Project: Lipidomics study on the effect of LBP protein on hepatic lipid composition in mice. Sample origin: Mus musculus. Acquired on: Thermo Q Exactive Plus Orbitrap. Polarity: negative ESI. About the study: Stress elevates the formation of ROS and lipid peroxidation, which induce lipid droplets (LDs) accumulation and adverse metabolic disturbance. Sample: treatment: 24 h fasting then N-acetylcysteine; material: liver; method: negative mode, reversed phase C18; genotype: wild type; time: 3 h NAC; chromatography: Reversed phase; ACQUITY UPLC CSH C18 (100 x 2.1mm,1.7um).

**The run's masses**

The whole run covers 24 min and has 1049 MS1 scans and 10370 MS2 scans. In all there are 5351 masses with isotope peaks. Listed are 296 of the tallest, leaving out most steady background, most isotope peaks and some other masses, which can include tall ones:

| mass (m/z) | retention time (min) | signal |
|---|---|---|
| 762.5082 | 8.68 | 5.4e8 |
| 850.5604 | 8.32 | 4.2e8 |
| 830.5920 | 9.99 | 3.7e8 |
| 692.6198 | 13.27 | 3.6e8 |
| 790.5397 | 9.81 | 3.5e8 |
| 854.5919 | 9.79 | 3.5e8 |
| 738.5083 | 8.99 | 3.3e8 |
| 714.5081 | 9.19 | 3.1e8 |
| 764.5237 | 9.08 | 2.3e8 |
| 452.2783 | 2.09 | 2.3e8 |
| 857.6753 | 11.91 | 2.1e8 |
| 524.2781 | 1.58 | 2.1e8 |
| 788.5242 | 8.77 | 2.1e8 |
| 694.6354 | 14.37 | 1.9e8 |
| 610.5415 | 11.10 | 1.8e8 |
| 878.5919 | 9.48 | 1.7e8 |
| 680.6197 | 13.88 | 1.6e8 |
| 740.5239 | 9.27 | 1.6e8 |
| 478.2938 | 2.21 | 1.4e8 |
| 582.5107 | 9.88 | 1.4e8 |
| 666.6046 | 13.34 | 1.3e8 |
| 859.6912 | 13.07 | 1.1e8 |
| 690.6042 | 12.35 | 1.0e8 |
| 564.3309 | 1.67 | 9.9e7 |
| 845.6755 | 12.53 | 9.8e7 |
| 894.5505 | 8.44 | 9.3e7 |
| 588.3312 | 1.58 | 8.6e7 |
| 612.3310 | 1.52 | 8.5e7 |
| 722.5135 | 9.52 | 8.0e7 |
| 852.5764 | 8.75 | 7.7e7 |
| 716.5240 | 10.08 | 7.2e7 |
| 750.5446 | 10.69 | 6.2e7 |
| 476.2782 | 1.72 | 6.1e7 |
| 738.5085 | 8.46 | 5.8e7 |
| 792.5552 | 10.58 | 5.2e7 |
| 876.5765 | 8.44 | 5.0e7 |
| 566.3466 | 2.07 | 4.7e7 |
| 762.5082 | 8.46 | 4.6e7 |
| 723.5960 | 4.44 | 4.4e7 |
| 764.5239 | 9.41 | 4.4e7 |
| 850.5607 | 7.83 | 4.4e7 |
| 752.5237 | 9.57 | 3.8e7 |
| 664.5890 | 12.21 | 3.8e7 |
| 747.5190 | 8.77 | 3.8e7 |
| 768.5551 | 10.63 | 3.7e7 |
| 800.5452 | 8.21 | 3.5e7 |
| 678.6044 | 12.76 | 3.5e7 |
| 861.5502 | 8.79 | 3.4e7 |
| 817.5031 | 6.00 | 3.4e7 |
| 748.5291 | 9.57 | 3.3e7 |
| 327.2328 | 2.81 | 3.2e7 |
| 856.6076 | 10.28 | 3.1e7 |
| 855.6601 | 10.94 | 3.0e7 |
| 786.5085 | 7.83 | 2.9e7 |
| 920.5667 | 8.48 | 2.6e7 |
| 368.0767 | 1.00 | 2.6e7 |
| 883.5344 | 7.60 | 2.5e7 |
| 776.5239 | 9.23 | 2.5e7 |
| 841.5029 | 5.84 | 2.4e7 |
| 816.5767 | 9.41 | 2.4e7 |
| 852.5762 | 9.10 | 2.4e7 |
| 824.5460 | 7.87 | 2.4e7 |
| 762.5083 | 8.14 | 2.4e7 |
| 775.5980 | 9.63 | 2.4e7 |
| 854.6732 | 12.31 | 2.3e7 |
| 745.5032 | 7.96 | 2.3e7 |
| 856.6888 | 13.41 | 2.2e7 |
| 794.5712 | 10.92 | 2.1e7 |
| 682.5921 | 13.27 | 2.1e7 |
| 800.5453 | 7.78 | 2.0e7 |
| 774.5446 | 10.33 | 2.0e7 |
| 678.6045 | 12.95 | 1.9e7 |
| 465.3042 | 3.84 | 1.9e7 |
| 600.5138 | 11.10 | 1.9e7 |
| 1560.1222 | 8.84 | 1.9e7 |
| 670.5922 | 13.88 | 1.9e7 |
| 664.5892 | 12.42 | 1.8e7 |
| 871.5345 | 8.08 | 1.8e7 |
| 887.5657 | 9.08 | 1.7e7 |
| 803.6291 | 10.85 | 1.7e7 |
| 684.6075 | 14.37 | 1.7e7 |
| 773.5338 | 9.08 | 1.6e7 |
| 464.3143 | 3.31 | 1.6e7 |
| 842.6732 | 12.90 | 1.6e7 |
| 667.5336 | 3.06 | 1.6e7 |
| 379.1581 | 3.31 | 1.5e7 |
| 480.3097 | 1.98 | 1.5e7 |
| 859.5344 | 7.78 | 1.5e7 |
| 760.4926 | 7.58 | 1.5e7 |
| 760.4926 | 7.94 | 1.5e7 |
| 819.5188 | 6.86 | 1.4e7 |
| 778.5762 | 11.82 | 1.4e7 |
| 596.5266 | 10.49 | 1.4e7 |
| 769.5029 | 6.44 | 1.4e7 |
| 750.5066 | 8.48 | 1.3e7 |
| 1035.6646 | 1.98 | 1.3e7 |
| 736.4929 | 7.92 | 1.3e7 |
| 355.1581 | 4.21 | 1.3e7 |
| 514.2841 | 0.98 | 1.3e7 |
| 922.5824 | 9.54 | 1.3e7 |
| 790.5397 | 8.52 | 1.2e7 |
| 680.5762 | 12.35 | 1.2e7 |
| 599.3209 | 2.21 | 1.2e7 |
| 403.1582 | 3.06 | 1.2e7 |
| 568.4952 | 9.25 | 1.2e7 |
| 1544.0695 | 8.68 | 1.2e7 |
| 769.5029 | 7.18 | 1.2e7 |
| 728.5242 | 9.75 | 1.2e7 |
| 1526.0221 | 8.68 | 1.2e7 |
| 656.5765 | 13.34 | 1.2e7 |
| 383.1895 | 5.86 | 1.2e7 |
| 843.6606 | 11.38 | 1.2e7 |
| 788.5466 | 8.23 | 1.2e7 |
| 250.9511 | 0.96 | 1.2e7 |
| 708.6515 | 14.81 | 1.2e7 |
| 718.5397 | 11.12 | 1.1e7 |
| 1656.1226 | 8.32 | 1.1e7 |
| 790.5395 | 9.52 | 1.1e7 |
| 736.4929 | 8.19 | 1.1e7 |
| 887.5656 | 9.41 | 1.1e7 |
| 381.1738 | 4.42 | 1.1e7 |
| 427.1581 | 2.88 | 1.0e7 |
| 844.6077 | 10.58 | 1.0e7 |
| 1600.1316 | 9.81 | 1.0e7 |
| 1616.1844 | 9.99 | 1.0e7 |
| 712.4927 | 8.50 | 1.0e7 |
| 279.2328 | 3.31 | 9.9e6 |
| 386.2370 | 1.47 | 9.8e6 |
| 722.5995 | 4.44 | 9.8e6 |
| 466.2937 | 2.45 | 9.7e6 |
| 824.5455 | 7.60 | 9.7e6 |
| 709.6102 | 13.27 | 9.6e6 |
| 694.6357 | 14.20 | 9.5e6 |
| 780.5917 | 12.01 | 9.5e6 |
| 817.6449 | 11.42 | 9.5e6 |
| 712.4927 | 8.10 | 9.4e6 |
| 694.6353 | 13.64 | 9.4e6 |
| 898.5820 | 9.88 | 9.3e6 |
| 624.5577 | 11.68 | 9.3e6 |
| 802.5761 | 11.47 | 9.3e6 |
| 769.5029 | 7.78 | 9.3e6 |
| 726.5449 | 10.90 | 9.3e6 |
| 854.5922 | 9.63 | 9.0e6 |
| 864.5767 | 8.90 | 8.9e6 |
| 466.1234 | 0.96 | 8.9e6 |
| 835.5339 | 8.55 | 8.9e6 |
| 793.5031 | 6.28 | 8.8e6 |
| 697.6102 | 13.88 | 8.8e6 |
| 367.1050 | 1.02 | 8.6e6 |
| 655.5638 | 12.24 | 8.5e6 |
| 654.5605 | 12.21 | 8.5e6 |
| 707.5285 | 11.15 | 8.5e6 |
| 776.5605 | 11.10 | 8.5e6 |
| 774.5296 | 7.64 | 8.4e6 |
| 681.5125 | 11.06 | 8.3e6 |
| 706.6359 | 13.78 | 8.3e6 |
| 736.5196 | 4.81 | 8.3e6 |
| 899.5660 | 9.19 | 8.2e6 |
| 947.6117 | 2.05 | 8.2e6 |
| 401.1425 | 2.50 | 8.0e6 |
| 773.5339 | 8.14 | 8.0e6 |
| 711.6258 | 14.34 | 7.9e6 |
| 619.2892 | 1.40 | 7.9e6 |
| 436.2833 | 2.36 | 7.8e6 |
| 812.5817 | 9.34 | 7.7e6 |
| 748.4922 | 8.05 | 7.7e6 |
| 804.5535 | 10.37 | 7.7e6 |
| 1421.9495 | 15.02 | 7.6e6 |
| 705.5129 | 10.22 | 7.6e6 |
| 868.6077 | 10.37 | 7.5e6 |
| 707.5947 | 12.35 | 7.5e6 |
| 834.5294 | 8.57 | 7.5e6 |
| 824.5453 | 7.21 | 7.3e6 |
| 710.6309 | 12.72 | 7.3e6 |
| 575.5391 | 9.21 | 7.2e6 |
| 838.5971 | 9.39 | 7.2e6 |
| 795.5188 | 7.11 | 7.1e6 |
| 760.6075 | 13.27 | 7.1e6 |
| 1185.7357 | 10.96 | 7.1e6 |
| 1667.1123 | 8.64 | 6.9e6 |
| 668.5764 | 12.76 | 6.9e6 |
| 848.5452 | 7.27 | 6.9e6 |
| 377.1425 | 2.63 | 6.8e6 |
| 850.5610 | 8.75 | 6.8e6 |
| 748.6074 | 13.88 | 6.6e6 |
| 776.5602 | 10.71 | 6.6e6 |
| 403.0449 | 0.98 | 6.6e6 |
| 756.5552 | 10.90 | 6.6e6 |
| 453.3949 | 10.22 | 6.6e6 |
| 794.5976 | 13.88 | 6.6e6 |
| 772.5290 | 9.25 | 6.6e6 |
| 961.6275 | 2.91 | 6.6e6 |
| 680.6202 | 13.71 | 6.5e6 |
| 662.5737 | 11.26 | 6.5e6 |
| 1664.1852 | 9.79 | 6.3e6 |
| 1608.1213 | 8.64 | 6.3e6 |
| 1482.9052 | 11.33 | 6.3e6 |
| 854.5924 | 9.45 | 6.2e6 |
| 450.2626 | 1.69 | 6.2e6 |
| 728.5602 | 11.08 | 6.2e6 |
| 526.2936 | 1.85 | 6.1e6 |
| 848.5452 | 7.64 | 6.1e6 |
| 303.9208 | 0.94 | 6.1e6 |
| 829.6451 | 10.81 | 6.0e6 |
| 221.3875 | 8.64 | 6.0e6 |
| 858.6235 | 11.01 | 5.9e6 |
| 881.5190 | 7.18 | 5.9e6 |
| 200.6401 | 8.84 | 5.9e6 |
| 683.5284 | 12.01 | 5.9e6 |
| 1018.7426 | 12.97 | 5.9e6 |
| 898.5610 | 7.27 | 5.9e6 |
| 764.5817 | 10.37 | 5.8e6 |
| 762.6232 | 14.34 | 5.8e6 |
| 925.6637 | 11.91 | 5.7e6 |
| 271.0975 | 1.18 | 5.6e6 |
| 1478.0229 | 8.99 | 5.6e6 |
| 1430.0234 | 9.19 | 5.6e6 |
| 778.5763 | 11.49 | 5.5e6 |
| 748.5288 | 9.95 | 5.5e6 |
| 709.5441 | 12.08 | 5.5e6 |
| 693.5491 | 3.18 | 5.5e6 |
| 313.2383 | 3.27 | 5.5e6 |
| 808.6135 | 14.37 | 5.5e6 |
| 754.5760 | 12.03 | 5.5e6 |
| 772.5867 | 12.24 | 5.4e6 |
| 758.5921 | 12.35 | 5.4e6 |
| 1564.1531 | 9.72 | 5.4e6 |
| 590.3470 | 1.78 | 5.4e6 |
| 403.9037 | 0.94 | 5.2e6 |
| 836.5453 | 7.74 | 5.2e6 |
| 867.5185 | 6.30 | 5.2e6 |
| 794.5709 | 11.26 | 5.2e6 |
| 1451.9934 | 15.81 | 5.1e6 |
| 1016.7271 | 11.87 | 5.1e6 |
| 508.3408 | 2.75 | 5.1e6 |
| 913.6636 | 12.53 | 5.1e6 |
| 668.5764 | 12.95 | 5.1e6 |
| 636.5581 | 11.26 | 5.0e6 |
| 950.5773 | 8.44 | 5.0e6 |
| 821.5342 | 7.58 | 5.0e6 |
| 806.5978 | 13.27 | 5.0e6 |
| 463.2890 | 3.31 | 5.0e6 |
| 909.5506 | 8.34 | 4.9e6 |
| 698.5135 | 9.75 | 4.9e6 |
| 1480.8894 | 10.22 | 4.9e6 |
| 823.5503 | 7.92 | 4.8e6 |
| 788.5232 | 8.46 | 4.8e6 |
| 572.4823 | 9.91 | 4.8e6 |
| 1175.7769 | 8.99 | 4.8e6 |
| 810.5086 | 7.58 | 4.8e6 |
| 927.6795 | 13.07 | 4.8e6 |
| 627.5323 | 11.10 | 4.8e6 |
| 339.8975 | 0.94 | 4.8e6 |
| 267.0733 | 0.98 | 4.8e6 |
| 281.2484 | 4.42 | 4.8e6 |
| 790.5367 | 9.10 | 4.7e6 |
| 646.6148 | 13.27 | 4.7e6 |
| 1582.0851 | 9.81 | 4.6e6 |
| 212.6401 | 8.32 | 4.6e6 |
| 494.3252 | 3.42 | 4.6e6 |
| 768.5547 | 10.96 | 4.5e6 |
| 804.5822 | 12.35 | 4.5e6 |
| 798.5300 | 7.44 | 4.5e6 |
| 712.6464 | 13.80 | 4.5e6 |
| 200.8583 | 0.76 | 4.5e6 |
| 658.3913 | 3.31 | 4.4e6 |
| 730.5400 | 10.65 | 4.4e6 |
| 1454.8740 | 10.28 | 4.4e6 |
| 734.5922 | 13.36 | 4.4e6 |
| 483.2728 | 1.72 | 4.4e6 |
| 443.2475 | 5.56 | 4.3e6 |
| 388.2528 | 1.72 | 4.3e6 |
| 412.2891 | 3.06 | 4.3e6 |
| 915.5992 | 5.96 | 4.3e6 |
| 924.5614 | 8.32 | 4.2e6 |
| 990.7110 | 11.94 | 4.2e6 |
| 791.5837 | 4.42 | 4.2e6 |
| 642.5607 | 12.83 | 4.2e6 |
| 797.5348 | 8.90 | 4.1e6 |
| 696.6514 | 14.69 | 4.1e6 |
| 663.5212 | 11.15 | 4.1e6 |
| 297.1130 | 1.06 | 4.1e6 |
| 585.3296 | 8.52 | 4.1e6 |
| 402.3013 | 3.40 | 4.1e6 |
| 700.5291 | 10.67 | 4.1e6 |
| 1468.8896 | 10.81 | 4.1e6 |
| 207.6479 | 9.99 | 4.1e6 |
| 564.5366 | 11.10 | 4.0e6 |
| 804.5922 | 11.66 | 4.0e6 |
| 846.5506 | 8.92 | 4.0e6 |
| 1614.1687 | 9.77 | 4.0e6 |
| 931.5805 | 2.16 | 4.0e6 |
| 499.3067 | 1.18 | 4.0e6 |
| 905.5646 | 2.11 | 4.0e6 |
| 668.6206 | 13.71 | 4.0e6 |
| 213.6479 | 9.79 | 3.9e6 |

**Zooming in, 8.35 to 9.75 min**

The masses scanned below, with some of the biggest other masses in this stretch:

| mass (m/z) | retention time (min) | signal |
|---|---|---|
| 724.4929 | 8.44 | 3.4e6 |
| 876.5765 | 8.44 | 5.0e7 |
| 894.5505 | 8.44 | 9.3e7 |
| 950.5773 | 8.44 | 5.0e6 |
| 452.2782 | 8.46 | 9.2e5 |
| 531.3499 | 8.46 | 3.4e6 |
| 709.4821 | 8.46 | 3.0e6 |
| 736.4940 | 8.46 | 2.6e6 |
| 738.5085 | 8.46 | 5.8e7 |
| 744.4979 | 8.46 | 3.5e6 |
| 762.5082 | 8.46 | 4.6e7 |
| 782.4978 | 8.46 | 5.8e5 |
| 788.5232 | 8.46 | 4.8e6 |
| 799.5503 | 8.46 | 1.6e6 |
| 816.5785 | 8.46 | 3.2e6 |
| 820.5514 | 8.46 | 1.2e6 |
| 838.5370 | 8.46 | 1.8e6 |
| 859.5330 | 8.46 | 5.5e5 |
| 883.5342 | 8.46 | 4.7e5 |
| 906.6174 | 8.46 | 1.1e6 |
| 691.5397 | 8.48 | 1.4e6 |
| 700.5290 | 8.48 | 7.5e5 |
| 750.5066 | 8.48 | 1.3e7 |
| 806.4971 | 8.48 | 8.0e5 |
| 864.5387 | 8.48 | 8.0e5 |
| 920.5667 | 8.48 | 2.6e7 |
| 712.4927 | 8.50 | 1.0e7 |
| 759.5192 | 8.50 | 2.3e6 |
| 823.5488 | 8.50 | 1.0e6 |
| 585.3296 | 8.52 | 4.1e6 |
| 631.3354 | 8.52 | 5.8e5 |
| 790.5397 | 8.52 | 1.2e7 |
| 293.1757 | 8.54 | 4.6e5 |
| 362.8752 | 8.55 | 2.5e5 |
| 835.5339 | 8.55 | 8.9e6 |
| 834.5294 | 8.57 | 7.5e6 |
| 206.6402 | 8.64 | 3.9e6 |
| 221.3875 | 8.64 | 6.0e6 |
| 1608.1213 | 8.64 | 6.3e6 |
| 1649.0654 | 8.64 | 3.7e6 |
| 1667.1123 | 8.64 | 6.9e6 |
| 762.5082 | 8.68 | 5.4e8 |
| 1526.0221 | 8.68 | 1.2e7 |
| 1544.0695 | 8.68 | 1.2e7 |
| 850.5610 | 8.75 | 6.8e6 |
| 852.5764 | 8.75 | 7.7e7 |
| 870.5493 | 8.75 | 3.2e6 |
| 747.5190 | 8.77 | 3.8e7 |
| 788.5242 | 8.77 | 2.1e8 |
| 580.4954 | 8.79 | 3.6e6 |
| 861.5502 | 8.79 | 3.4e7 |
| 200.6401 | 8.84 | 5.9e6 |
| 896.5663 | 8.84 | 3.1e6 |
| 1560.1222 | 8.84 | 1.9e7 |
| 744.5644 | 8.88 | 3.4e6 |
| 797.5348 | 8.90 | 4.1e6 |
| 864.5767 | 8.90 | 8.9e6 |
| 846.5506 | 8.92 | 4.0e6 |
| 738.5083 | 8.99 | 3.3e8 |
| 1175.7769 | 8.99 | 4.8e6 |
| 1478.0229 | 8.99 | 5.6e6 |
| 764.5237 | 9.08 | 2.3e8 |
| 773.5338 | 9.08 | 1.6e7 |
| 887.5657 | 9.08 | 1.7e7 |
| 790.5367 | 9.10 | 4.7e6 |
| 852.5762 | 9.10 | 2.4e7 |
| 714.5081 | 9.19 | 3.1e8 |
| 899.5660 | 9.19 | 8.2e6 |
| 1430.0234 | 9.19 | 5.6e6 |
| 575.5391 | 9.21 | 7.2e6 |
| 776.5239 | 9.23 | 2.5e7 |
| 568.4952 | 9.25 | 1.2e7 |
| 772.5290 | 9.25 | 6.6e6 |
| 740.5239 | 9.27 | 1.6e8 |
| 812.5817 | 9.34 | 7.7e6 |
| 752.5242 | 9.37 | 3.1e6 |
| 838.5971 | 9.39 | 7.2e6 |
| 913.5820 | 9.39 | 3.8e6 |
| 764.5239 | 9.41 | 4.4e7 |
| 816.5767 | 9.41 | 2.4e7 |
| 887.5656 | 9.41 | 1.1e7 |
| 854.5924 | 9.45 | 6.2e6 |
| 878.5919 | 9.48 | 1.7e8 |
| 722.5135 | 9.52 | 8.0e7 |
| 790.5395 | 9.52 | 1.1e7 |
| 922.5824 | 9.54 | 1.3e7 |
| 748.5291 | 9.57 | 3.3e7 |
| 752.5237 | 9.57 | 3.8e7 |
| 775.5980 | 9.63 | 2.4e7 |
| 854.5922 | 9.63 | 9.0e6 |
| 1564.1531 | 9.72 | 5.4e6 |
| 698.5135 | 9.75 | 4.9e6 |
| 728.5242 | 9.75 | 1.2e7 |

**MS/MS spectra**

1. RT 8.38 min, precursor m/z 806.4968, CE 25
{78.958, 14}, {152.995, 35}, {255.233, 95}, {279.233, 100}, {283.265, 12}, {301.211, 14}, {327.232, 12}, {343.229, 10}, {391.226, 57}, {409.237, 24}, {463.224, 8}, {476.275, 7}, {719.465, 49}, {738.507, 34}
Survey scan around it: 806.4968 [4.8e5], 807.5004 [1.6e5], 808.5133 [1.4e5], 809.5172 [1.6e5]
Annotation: phosphatidylserine; PS 16:0_22:6; C44H74NO10P; [M-H]-.
Annotated peaks: m/z 152.995 C3H6O5P-; m/z 255.233 C16H31O2-; m/z 279.233 C18H31O2-; m/z 283.265 C18H35O2-; m/z 327.232 C22H31O2-; m/z 391.226 C19H36O6P-; m/z 409.237 C19H38O7P-; m/z 463.224 C25H36O6P-; m/z 719.465 C41H68O8P- (loss of C3H5NO2)

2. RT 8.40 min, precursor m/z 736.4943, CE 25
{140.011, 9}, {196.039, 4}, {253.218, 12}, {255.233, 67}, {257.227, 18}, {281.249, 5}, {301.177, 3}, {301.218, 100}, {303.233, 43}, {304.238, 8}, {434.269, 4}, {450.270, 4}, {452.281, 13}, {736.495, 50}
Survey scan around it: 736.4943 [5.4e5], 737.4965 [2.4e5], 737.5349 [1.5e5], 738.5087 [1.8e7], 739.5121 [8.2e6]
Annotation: Lipid: PE 16:0_20:5 (C41H72NO8P, [M-H]-). Double-bond positions are not determined.
Annotated peaks: m/z 140.011 C2H7NO4P-; m/z 255.233 C16H31O2-; m/z 257.227 C19H29-; m/z 281.249 C18H33O2-; m/z 303.233 C20H31O2-; m/z 736.495 precursor

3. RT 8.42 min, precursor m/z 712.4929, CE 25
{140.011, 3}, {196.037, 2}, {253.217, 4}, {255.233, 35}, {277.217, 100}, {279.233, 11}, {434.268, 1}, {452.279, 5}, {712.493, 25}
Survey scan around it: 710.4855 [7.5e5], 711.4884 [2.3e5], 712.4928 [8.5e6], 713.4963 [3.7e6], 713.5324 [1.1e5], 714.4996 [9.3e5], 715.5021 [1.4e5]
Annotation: Fragments are those of a phosphatidylethanolamine. Mass fits PE 16:0_18:3, C39H72NO8P, as [M-H]-. Chain lengths come from the fragments; sn-positions and double-bond positions are open.
Annotated peaks: m/z 255.233 C16H31O2-; m/z 277.217 C18H29O2-; m/z 279.233 C18H31O2-; m/z 452.279 C21H43NO7P-; m/z 712.493 precursor

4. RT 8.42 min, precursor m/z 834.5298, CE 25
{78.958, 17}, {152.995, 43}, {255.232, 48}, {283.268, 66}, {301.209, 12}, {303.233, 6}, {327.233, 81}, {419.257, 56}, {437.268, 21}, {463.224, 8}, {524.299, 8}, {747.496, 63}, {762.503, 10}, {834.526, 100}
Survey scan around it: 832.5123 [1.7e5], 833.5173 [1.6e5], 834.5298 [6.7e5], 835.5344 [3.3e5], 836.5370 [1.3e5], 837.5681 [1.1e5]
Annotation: Composition C46H77NO10P-; not identified further. (p = 1.00).
Annotated peaks: m/z 152.995 C3H6O5P-; m/z 255.232 C16H31O2-; m/z 303.233 C20H31O2-; m/z 327.233 C22H31O2-; m/z 419.257 C21H40O6P-; m/z 437.268 C21H42O7P-; m/z 463.224 C25H36O6P-; m/z 524.299 C24H47NO9P-; m/z 747.496 C43H72O8P- (loss of C3H5NO2); m/z 834.526 precursor

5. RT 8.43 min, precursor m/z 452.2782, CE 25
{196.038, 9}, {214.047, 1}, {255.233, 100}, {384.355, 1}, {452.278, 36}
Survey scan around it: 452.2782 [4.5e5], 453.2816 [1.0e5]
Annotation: Probably LPE 16:0, C21H44NO7P, as [M-H]-. (p = 0.77).
Annotated peaks: m/z 196.038 C5H11NO5P-; m/z 255.233 C16H31O2-; m/z 452.278 precursor

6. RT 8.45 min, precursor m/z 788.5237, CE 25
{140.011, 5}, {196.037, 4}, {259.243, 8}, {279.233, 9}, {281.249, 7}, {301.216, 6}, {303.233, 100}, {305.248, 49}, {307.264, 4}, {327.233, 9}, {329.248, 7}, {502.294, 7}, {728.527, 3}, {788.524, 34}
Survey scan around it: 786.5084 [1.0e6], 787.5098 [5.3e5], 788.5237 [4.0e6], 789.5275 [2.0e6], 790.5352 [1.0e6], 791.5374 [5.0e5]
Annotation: Level 3: PE 20:3_20:4 | C45H76NO8P | [M-H]-.
Annotated peaks: m/z 140.011 C2H7NO4P-; m/z 196.037 C5H11NO5P-; m/z 259.243 C19H31-; m/z 279.233 C18H31O2-; m/z 281.249 C18H33O2-; m/z 301.216 C20H29O2-; m/z 303.233 C20H31O2-; m/z 305.248 C20H33O2-; m/z 327.233 C22H31O2-; m/z 329.248 C22H33O2-; m/z 502.294 C25H45NO7P-; m/z 788.524 precursor

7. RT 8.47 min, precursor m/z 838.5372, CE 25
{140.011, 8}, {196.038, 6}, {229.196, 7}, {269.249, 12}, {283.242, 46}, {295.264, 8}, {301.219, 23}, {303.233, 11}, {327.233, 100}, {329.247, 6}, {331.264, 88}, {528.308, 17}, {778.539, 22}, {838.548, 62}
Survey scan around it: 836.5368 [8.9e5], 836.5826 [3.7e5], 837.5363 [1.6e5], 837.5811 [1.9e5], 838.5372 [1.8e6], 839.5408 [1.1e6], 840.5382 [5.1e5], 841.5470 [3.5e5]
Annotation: Level 3: PE 22:4_22:6 | C49H78NO8P | [M-H]-. Double-bond positions are not determined.
Annotated peaks: m/z 140.011 C2H7NO4P-; m/z 196.038 C5H11NO5P-; m/z 229.196 C17H25-; m/z 269.249 C17H33O2-; m/z 283.242 C21H31-; m/z 295.264 C19H35O2-; m/z 303.233 C20H31O2-; m/z 327.233 C22H31O2-; m/z 329.247 C22H33O2-; m/z 331.264 C22H35O2-; m/z 528.308 C27H47NO7P-; m/z 838.548 precursor

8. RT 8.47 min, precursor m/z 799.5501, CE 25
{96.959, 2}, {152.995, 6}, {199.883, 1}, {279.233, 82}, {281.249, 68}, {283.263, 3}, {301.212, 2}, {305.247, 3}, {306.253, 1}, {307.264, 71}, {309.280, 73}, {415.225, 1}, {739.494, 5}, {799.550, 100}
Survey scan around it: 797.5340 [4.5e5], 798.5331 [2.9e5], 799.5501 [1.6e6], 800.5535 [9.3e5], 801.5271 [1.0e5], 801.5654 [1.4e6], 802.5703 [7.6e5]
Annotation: Level 3: PG 38:3 | C44H81O10P | [M-H]-.
Annotated peaks: m/z 152.995 C3H6O5P-; m/z 279.233 C18H31O2-; m/z 281.249 C18H33O2-; m/z 305.247 C20H33O2-; m/z 307.264 C20H35O2-; m/z 309.280 C20H37O2-; m/z 739.494 C41H72O9P- (loss of C3H8O); m/z 799.550 precursor

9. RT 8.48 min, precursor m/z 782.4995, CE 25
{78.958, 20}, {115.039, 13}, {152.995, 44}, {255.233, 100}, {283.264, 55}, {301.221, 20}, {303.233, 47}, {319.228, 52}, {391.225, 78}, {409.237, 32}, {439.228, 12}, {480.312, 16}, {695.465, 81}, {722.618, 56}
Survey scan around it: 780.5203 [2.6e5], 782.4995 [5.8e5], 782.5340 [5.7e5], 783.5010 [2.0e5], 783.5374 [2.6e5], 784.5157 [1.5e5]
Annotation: Elutes with scan 2, and together they fit one molecule, C41H72NO8P, as [M-H]- there and [M+HCOO]- here. From this scan alone: Lipid: PS 16:0_20:4 (C42H74NO10P, [M-H]-). Double-bond positions are not determined.
Annotated peaks: m/z 115.039 C5H7O3-; m/z 152.995 C3H6O5P-; m/z 255.233 C16H31O2-; m/z 283.264 C18H35O2-; m/z 303.233 C20H31O2-; m/z 319.228 C20H31O3-; m/z 391.225 C19H36O6P-; m/z 409.237 C19H38O7P-; m/z 695.465 C39H68O8P- (loss of C3H5NO2)

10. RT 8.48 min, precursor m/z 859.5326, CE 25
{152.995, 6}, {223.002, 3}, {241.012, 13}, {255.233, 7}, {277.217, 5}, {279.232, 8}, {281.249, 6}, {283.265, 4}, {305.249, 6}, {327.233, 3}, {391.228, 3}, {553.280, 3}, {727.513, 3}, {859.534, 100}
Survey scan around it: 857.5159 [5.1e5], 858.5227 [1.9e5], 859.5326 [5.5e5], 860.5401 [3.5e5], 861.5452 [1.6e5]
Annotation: Fragments are those of a phosphatidylinositol. Mass fits PI 36:3, C45H81O13P, as [M-H]-.
Annotated peaks: m/z 152.995 C3H6O5P-; m/z 223.002 C6H8O7P-; m/z 241.012 C6H10O8P-; m/z 255.233 C16H31O2-; m/z 277.217 C18H29O2-; m/z 279.232 C18H31O2-; m/z 281.249 C18H33O2-; m/z 305.249 C20H33O2-; m/z 327.233 C22H31O2-; m/z 391.228 C26H31O3-; m/z 859.534 precursor

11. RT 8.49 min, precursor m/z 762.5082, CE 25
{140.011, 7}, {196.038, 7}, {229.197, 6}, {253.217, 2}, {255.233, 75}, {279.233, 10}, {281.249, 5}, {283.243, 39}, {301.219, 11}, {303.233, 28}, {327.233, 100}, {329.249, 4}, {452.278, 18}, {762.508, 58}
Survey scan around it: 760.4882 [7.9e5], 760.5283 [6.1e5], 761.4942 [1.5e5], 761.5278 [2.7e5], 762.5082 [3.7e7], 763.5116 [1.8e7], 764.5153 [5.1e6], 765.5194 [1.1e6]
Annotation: [M-H]- of PE 16:0_22:6, C43H74NO8P (rule-based lipid annotation). Double-bond positions are not determined.
Annotated peaks: m/z 140.011 C2H7NO4P-; m/z 196.038 C5H11NO5P-; m/z 229.197 C17H25-; m/z 255.233 C16H31O2-; m/z 279.233 C18H31O2-; m/z 283.243 C21H31-; m/z 303.233 C20H31O2-; m/z 327.233 C22H31O2-; m/z 452.278 C21H43NO7P-; m/z 762.508 precursor

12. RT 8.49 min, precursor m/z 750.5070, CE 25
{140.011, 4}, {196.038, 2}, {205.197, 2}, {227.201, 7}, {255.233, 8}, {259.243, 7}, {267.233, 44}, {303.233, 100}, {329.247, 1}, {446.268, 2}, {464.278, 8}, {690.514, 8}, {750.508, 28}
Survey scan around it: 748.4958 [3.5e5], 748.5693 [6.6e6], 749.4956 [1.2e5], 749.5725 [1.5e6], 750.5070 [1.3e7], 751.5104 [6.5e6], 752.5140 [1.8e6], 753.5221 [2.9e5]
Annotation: Level 3: PE 17:1_20:4 | C42H74NO8P | [M-H]-.
Annotated peaks: m/z 227.201 C14H27O2-; m/z 255.233 C16H31O2-; m/z 259.243 C19H31-; m/z 267.233 C17H31O2-; m/z 303.233 C20H31O2-; m/z 464.278 C22H43NO7P-; m/z 750.508 precursor

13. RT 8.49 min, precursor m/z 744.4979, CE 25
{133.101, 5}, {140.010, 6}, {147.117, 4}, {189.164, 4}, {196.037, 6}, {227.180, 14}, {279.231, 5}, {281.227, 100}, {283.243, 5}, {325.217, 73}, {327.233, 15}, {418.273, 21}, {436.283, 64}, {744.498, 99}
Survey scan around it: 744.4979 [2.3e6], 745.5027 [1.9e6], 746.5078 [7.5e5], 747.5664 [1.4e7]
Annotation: Composition C43H71NO7P-; not identified further. (p = 0.97). Likely class: Glycerophospholipids.
Annotated peaks: m/z 189.164 C14H21-; m/z 227.180 C17H23-; m/z 281.227 C21H29-; m/z 283.243 C21H31-; m/z 325.217 C22H29O2-; m/z 327.233 C22H31O2-; m/z 418.273 C21H41NO5P-; m/z 436.283 C21H43NO6P-; m/z 744.498 precursor

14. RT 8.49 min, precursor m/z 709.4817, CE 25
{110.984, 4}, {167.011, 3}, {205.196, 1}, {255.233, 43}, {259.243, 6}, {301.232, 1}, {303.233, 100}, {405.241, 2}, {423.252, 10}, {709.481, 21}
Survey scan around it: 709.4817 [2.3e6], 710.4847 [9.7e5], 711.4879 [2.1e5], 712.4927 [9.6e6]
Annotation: Likely formula C40H71O8P ([M-H]-, ion C40H70O8P-). (p = 1.00). Likely class: Glycerophospholipids.
Annotated peaks: m/z 255.233 C16H31O2-; m/z 259.243 C19H31-; m/z 303.233 C20H31O2-; m/z 423.252 C20H40O7P-; m/z 709.481 precursor
Possible structures for C40H71O8P [M-H]- (probability): 0.16 CCCCCC=CCC=CCC=CCC=CCCCC(=O)OC(COC(=O)CCCCCCCCCCCCCCC)COP(=O)(O)OC (in silico); 0.11 CCC=CCC=CCC=CCCCCCCCC(=O)OC(COC(=O)CCCCCCCC=CCCCCCCCC)COP(=O)(O)OC; 0.04 CCCCCC=CCC=CCC=CCC=CCCCC(=O)OC(COC(=O)CCCCCCCCCCCCCCC)COP(=O)(O)CO; 0.04 CCCCC=CCCCCCCCC(=O)OCC(COP(=O)(O)OC)OC(=O)CCCCCCCCC=CCC=CCC=CCCCCC; 0.04 CCC=CCC=CCC=CCC=CCCCCCCC(=O)OC(COC(=O)CCCCCCCCCCCCCC)COP(=O)(O)OCC; 0.61 not listed

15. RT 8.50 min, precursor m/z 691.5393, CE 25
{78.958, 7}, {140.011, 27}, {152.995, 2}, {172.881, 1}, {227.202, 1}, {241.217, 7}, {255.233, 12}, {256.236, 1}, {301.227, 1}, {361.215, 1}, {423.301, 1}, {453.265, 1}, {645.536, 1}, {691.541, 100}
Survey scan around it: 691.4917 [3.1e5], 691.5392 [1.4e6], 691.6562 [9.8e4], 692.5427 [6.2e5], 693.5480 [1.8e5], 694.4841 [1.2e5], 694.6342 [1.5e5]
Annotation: Likely formula C37H77N2O7P ([M-H]-, ion C37H76N2O7P-). (p = 0.98). Likely class: Organic phosphoric acids and derivatives.
Annotated peaks: m/z 140.011 C2H7NO4P-; m/z 152.995 C3H6O5P-; m/z 227.202 C14H27O2-; m/z 241.217 C15H29O2-; m/z 255.233 C16H31O2-; m/z 691.541 precursor

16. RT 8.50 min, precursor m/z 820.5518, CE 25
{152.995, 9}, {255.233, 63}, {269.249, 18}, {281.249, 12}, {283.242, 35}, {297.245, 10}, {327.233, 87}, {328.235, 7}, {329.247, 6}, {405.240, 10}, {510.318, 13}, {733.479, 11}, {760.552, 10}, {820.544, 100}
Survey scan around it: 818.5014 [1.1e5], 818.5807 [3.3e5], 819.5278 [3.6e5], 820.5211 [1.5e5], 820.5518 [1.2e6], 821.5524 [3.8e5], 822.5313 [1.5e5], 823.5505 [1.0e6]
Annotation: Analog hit: PE 38:6 | [M-H]- | delta +58.0419 | +C3H6O. Likely C46H80NO9P, observed as [M-H]-. The scaffold is a hypothesis.
Annotated peaks: m/z 255.233 C16H31O2-; m/z 283.242 C21H31-; m/z 327.233 C22H31O2-; m/z 510.318 C24H49NO8P-; m/z 820.544 precursor

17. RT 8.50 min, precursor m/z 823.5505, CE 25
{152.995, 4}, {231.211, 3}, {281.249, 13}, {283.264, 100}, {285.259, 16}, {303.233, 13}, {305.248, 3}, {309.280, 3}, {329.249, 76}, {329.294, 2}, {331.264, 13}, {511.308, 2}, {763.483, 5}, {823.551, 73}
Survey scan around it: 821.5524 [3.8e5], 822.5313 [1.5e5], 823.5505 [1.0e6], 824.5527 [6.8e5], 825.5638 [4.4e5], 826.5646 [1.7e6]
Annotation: phosphatidylglycerol (or its isomer BMP); PG 18:0_22:5; C46H81O10P; [M-H]-.
Annotated peaks: m/z 281.249 C18H33O2-; m/z 283.264 C18H35O2-; m/z 285.259 C21H33-; m/z 303.233 C20H31O2-; m/z 329.249 C22H33O2-; m/z 331.264 C22H35O2-; m/z 823.551 precursor

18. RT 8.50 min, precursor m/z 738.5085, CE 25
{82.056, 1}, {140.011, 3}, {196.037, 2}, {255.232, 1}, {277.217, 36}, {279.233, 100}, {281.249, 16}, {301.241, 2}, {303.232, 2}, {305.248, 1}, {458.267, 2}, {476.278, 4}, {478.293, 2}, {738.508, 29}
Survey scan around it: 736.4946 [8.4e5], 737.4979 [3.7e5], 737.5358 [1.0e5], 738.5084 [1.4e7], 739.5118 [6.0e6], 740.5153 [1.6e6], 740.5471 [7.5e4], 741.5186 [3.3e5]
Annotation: phosphatidylethanolamine; PE 18:2_18:2; C41H74NO8P; [M-H]-.
Annotated peaks: m/z 277.217 C18H29O2-; m/z 279.233 C18H31O2-; m/z 281.249 C18H33O2-; m/z 738.508 precursor

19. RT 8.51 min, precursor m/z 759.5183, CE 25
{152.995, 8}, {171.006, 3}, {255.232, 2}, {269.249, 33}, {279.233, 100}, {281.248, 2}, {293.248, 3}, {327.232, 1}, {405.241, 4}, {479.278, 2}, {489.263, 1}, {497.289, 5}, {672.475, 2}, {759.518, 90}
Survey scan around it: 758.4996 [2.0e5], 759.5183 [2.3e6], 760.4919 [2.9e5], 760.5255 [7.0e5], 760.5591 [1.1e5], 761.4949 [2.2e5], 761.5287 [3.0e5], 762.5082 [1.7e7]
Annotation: phosphatidylglycerol (or its isomer BMP); PG 17:0_18:2; C41H77O10P; [M-H]-.
Annotated peaks: m/z 152.995 C3H6O5P-; m/z 269.249 C17H33O2-; m/z 279.233 C18H31O2-; m/z 497.289 C23H46O9P-; m/z 759.518 precursor

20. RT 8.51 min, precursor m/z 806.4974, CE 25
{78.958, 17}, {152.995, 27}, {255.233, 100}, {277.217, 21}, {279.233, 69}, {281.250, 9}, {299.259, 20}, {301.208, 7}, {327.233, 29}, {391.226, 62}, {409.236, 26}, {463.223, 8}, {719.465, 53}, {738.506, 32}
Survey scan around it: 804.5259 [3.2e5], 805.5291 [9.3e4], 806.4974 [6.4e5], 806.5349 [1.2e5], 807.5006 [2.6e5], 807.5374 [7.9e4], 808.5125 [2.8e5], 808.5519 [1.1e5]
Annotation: Appears at about the same time as scan 18, and together they fit one molecule, C41H74NO8P, as [M-H]- there and [M-H+HCOONa]- here. Going by this scan only: phosphatidylserine; PS 16:0_22:6; C44H74NO10P; [M-H]-.
Annotated peaks: m/z 78.958 O3P-; m/z 152.995 C3H6O5P-; m/z 255.233 C16H31O2-; m/z 277.217 C18H29O2-; m/z 279.233 C18H31O2-; m/z 299.259 C18H35O3-; m/z 327.233 C22H31O2-; m/z 391.226 C19H36O6P-; m/z 409.236 C19H38O7P-; m/z 719.465 C41H68O8P- (loss of C3H5NO2)

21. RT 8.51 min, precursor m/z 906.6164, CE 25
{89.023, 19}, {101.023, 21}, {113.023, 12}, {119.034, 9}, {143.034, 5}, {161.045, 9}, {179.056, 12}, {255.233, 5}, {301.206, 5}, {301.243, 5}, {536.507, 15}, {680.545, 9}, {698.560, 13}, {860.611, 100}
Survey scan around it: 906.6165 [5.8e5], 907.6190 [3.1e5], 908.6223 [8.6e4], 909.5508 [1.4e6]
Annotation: Composition C47H88NO15-; not identified further. (p = 0.97). Likely class: Sphingolipids.
Annotated peaks: m/z 113.023 C5H5O3-; m/z 119.034 C4H7O4-; m/z 143.034 C6H7O4-; m/z 161.045 C6H9O5-; m/z 179.056 C6H11O6-; m/z 255.233 C16H31O2-; m/z 860.611 C46H86NO13- (loss of CH2O2)

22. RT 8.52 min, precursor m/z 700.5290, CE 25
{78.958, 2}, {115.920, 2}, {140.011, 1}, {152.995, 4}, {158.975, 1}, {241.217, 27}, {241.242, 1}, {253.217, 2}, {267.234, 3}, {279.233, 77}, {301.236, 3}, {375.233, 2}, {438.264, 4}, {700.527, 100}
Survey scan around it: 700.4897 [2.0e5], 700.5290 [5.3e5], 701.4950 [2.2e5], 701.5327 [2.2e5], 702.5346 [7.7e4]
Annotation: Likely formula C39H76NO7P ([M-H]-, ion C39H75NO7P-). (p = 0.96).
Annotated peaks: m/z 152.995 C3H6O5P-; m/z 241.217 C15H29O2-; m/z 279.233 C18H31O2-; m/z 438.264 C20H41NO7P-; m/z 700.527 precursor

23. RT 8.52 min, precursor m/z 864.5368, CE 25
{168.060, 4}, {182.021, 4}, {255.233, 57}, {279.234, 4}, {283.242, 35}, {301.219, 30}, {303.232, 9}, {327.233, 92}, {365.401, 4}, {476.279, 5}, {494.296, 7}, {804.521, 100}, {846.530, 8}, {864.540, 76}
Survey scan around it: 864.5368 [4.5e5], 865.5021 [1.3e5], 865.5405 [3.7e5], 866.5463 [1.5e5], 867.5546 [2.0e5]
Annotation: Tentative composition C47H79NO11P-. (p = 0.68).
Annotated peaks: m/z 255.233 C16H31O2-; m/z 279.234 C18H31O2-; m/z 283.242 C21H31-; m/z 303.232 C20H31O2-; m/z 327.233 C22H31O2-; m/z 846.530 C47H77NO10P- (loss of H2O); m/z 864.540 precursor
Possible structures for C45H76NO9P [M+CH3COO]- (probability): 0.08 CCC=CCC=CCC=CCC=CCC=CCC=CCCC(=O)OC(COC(=O)CCCCCCCCCCCCCCC)COP(=O)(O)OCC(N)C(C)=O; 0.92 not listed

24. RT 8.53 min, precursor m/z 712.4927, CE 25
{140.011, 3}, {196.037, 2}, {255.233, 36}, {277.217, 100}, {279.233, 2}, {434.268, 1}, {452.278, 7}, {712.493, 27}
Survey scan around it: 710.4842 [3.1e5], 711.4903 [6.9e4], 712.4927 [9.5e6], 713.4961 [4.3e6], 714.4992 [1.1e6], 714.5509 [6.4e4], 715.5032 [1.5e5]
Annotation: Level 3: PE 16:0_18:3 | C39H72NO8P | [M-H]-.
Annotated peaks: m/z 255.233 C16H31O2-; m/z 277.217 C18H29O2-; m/z 452.278 C21H43NO7P-; m/z 712.493 precursor

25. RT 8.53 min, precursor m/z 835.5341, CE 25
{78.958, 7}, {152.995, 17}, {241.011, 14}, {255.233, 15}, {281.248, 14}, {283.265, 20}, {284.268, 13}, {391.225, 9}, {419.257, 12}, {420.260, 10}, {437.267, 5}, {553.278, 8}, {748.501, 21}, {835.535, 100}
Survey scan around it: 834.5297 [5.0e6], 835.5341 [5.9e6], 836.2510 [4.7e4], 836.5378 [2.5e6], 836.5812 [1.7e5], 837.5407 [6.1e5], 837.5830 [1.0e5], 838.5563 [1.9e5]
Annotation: [M-H]- of PI 16:0_18:1, C43H81O13P (rule-based lipid annotation).
Annotated peaks: m/z 152.995 C3H6O5P-; m/z 241.011 C6H10O8P-; m/z 255.233 C16H31O2-; m/z 281.248 C18H33O2-; m/z 283.265 C18H35O2-; m/z 391.225 C19H36O6P-; m/z 419.257 C21H40O6P-; m/z 437.267 C21H42O7P-; m/z 553.278 C25H46O11P-; m/z 835.535 precursor

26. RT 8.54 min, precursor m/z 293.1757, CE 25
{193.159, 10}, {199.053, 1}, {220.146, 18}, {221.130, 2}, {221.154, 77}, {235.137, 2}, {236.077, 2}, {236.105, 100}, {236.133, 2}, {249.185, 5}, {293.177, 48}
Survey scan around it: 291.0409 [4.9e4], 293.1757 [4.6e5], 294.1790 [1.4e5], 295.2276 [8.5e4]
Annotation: Composition C17H25O4-; not identified further. (p = 1.00).
Annotated peaks: m/z 193.159 C13H21O-; m/z 220.146 C14H20O2-•; m/z 221.154 C14H21O2- (loss of C3H4O2); m/z 236.105 C13H16O4-•; m/z 249.185 C16H25O2- (loss of CO2); m/z 293.177 precursor

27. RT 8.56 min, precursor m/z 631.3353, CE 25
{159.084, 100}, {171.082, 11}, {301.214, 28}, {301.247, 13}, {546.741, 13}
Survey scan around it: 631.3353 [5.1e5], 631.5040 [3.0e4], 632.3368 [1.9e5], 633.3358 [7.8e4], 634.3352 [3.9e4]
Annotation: Formula: undetermined. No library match.

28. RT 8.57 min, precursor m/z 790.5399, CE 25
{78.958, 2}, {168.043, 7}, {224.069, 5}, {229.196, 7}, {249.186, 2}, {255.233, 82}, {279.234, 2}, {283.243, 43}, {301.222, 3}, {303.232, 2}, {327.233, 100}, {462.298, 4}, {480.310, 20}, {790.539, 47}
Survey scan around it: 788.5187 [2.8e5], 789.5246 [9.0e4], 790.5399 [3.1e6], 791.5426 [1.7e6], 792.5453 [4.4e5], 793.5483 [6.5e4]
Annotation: Composition C45H77NO8P-; not identified further. (p = 1.00). Likely class: Glycerophospholipids.
Annotated peaks: m/z 168.043 C4H11NO4P-; m/z 224.069 C7H15NO5P-; m/z 229.196 C17H25-; m/z 255.233 C16H31O2-; m/z 283.243 C21H31-; m/z 327.233 C22H31O2-; m/z 480.310 C23H47NO7P-; m/z 790.539 precursor

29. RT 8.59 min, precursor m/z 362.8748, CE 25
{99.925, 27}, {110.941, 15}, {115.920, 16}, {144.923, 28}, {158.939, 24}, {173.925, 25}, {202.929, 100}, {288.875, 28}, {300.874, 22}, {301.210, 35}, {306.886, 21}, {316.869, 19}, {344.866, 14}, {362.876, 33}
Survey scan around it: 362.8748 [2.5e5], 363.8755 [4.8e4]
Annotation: Reads as inorganic or metal-containing ion. (p = 0.80)

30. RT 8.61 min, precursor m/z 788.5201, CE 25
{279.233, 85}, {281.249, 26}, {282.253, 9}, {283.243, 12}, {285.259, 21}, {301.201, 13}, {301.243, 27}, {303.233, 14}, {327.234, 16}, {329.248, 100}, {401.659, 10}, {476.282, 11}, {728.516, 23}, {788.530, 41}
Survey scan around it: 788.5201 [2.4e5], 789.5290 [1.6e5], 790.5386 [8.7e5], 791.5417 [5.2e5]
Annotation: Tentative composition C43H76NNaO8P-. This ion alone may not settle the call. (p = 0.63).
Annotated peaks: m/z 279.233 C18H31O2-; m/z 281.249 C18H33O2-; m/z 283.243 C21H31-; m/z 285.259 C21H33-; m/z 301.201 C16H29O5-; m/z 303.233 C20H31O2-; m/z 327.234 C22H31O2-; m/z 329.248 C22H33O2-

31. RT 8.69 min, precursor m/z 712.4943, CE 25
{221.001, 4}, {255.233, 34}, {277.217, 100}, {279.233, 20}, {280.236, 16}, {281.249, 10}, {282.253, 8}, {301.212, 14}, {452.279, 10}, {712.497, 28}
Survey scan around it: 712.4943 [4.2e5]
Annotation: Likely formula C39H72NO8P ([M-H]-, ion C39H71NO8P-). (p = 0.94). Likely class: Glycerophospholipids.
Annotated peaks: m/z 221.001 C10H6O4P-; m/z 255.233 C16H31O2-; m/z 277.217 C18H29O2-; m/z 279.233 C18H31O2-; m/z 281.249 C18H33O2-; m/z 452.279 C21H43NO7P-; m/z 712.497 precursor

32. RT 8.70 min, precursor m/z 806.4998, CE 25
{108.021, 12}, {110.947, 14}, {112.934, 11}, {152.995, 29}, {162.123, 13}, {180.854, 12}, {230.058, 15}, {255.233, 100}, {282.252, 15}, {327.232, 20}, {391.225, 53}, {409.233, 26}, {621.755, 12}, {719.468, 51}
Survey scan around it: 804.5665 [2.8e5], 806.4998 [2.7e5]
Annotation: Elutes with scan 18, and together they fit one molecule, C41H74NO8P, as [M-H]- there and [M-H+HCOONa]- here. Going by this scan only: phosphatidylserine; PS 16:0_22:6; C44H74NO10P; [M-H]-.
Annotated peaks: m/z 230.058 C9H13NO4P-; m/z 255.233 C16H31O2-; m/z 327.232 C22H31O2-; m/z 391.225 C19H36O6P-

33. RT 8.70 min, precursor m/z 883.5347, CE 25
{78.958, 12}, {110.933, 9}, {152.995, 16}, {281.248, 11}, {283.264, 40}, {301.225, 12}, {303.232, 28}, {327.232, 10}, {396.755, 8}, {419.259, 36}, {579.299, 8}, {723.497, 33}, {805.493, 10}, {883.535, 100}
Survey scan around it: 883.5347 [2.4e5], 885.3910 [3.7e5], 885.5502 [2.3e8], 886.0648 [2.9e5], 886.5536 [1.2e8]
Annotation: Likely formula C47H81O13P ([M-H]-, ion C47H80O13P-). (p = 1.00). Likely class: Glycerophospholipids.
Annotated peaks: m/z 78.958 O3P-; m/z 152.995 C3H6O5P-; m/z 281.248 C18H33O2-; m/z 283.264 C18H35O2-; m/z 303.232 C20H31O2-; m/z 327.232 C22H31O2-; m/z 419.259 C28H35O3-; m/z 723.497 C41H72O8P-; m/z 883.535 precursor

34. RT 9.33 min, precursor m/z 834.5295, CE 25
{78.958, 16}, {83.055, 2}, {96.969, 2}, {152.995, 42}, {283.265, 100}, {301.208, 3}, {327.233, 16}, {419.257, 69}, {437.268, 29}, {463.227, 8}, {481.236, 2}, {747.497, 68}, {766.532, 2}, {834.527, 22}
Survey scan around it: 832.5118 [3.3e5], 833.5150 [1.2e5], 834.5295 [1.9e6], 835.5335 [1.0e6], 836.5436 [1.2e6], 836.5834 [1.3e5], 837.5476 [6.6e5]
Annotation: Level 3: PS 18:0_22:6 | C46H78NO10P | [M-H]-. Double-bond positions are not determined.
Annotated peaks: m/z 152.995 C3H6O5P-; m/z 283.265 C18H35O2-; m/z 327.233 C22H31O2-; m/z 419.257 C21H40O6P-; m/z 437.268 C21H42O7P-; m/z 747.497 C43H72O8P- (loss of C3H5NO2); m/z 834.527 precursor

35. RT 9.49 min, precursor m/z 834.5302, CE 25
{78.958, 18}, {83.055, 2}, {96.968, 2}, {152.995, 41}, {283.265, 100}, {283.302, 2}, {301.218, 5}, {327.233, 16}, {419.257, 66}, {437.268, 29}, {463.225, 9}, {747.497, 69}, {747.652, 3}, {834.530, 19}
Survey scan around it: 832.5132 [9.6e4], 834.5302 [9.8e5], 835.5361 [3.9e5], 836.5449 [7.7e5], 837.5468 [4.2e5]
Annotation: [M-H]- of PS 18:0_22:6, C46H78NO10P (rule-based lipid annotation).
Annotated peaks: m/z 78.958 O3P-; m/z 152.995 C3H6O5P-; m/z 283.265 C18H35O2-; m/z 301.218 C20H29O2-; m/z 327.233 C22H31O2-; m/z 419.257 C21H40O6P-; m/z 437.268 C21H42O7P-; m/z 463.225 C25H36O6P-; m/z 747.497 C43H72O8P- (loss of C3H5NO2); m/z 834.530 precursor

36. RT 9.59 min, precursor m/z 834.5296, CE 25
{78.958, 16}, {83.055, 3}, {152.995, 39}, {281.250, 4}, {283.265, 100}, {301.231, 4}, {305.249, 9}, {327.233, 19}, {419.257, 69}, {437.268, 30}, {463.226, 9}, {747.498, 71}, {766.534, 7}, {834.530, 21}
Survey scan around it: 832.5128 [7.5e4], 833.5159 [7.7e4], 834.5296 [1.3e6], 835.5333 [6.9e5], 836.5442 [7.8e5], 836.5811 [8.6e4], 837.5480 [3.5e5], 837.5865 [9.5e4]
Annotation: PS 40:6, C46H78NO10P, [M-H]-; phosphatidylserine by its class-specific fragments.
Annotated peaks: m/z 152.995 C3H6O5P-; m/z 283.265 C18H35O2-; m/z 305.249 C20H33O2-; m/z 327.233 C22H31O2-; m/z 419.257 C21H40O6P-; m/z 463.226 C25H36O6P-; m/z 747.498 C43H72O8P- (loss of C3H5NO2); m/z 834.530 precursor

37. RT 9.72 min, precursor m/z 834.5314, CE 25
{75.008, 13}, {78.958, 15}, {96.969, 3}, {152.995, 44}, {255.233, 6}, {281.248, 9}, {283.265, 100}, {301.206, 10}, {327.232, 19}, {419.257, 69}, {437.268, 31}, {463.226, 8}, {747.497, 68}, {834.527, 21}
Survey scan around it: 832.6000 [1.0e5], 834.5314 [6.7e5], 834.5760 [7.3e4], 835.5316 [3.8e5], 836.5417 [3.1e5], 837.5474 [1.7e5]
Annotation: Level 3: PS 18:0_22:6 | C46H78NO10P | [M-H]-.
Annotated peaks: m/z 152.995 C3H6O5P-; m/z 255.233 C16H31O2-; m/z 281.248 C18H33O2-; m/z 283.265 C18H35O2-; m/z 327.232 C22H31O2-; m/z 419.257 C21H40O6P-; m/z 437.268 C21H42O7P-; m/z 463.226 C25H36O6P-; m/z 747.497 C43H72O8P- (loss of C3H5NO2); m/z 834.527 precursor

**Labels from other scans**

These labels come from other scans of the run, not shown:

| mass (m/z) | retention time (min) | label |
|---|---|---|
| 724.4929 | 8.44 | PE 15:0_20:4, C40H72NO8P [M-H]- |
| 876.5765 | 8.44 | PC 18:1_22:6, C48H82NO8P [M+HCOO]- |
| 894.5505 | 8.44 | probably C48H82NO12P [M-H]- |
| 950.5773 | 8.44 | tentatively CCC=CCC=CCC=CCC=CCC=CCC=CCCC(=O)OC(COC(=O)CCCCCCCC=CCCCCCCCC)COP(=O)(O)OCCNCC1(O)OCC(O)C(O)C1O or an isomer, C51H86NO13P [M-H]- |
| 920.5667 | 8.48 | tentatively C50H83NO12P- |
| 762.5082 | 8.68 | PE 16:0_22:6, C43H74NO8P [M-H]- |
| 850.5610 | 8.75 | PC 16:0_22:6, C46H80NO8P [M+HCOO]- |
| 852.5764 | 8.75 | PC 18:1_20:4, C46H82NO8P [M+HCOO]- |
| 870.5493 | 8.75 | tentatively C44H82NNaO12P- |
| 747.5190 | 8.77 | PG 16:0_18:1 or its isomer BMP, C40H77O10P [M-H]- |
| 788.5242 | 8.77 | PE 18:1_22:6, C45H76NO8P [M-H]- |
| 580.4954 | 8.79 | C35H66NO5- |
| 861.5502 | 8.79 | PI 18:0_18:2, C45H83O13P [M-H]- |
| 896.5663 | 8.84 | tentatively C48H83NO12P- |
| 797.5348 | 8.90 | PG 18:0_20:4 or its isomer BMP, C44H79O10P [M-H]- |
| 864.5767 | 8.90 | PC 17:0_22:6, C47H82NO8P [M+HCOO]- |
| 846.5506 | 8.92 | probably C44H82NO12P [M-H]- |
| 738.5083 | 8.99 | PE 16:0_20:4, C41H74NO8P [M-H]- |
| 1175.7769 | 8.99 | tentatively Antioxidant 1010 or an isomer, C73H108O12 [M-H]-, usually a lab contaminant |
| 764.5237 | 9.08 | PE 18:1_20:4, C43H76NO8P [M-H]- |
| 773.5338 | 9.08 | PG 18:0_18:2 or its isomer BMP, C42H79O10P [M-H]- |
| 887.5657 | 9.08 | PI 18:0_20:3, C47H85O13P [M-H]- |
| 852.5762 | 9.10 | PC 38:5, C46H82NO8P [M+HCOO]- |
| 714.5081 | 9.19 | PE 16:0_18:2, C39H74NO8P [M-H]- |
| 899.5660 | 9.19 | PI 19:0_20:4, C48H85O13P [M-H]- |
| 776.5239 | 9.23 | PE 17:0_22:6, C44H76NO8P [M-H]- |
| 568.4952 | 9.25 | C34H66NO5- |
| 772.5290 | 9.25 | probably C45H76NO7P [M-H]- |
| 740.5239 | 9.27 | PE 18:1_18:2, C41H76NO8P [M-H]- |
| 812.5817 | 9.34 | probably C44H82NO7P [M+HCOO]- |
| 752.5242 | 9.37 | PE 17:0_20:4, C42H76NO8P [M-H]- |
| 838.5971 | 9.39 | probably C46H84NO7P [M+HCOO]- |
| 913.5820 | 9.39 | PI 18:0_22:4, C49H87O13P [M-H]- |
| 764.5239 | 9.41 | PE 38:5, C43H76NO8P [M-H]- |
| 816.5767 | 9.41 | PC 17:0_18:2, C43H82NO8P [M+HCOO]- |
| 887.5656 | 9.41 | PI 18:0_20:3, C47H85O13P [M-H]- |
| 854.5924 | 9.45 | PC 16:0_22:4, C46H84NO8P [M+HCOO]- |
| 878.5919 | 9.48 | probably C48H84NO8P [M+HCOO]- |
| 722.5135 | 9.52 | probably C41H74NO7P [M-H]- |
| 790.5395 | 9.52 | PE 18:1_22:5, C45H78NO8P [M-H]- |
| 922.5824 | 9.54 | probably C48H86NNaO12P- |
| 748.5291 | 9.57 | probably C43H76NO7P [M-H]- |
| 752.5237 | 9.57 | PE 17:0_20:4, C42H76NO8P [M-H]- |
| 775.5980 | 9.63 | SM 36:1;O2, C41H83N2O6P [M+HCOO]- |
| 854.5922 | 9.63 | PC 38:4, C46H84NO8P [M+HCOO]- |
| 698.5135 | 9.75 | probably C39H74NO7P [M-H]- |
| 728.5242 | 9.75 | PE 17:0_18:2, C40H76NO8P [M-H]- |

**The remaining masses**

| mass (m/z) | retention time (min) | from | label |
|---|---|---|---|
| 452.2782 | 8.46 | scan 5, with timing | likely LPE 16:0, C21H44NO7P [M-H]-, though it may just be an in-source fragment of the molecule that gives 762.5082 (PE 16:0_22:6) |
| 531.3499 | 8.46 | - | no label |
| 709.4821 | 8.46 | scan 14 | probably C40H71O8P [M-H]- |
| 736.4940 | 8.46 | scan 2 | PE 16:0_20:5, C41H72NO8P [M-H]- |
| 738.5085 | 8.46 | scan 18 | PE 18:2_18:2, C41H74NO8P [M-H]- |
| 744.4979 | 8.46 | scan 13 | C43H71NO7P- |
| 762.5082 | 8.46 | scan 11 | PE 16:0_22:6, C43H74NO8P [M-H]- |
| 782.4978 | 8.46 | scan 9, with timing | PS 16:0_20:4, C42H74NO10P [M-H]-, though it may just be [M+HCOO]- of the molecule that gives 736.4940 (PE 16:0_20:5) |
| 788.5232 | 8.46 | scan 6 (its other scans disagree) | PE 20:3_20:4, C45H76NO8P [M-H]- |
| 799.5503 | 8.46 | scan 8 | PG 38:3 or its isomer BMP, C44H81O10P [M-H]- |
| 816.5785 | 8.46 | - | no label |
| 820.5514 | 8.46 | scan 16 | probably C46H80NO9P [M-H]- |
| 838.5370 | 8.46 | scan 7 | PE 22:4_22:6, C49H78NO8P [M-H]- |
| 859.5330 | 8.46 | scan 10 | PI 36:3, C45H81O13P [M-H]- |
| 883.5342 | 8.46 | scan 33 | probably C47H81O13P [M-H]- |
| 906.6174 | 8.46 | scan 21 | C47H88NO15- |
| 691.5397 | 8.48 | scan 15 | probably C37H77N2O7P [M-H]- |
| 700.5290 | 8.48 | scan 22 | probably C39H76NO7P [M-H]- |
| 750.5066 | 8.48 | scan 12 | PE 17:1_20:4, C42H74NO8P [M-H]- |
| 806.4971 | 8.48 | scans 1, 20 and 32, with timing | PS 16:0_22:6, C44H74NO10P [M-H]-, though it may just be [M-H+HCOONa]- of the molecule that gives 738.5085 (PE 18:2_18:2) |
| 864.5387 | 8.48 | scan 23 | tentatively C47H79NO11P- |
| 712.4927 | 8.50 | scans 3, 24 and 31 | PE 16:0_18:3, C39H72NO8P [M-H]- |
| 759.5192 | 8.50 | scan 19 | PG 17:0_18:2 or its isomer BMP, C41H77O10P [M-H]- |
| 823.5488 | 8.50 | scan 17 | PG 18:0_22:5 or its isomer BMP, C46H81O10P [M-H]- |
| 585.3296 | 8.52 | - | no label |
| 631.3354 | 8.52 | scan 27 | no label |
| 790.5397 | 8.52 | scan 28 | C45H77NO8P- |
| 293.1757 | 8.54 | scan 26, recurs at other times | C17H25O4- (perhaps background, or a peak's tail) |
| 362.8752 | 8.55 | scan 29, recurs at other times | probably an inorganic or metal-containing ion (perhaps background, or a peak's tail) |
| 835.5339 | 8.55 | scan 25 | PI 16:0_18:1, C43H81O13P [M-H]- |
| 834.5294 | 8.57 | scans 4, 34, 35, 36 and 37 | PS 18:0_22:6, C46H78NO10P [M-H]- |
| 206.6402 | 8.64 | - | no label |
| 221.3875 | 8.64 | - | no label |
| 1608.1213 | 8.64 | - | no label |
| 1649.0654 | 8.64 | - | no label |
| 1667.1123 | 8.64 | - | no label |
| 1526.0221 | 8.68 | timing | probably [2M-H]- of the molecule that gives 762.5082 (PE 16:0_22:6) |
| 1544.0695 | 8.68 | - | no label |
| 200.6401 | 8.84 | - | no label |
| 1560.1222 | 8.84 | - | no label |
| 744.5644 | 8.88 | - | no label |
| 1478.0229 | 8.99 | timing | probably [2M-H]- of the molecule that gives 738.5083 (PE 16:0_20:4) |
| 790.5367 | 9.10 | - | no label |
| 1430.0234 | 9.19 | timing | probably [2M-H]- of the molecule that gives 714.5081 (PE 16:0_18:2) |
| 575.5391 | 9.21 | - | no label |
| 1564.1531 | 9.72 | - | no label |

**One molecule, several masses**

- At 8.68 min, 2 masses probably come from one molecule, PE 16:0_22:6 (C43H74NO8P): 762.5082 [M-H]- and 1526.0221 [2M-H]-.
- At 8.99 min, 2 masses probably come from one molecule, PE 16:0_20:4 (C41H74NO8P): 738.5083 [M-H]- and 1478.0229 [2M-H]-.
- At 9.19 min, 2 masses probably come from one molecule, PE 16:0_18:2 (C39H74NO8P): 714.5081 [M-H]- and 1430.0234 [2M-H]-.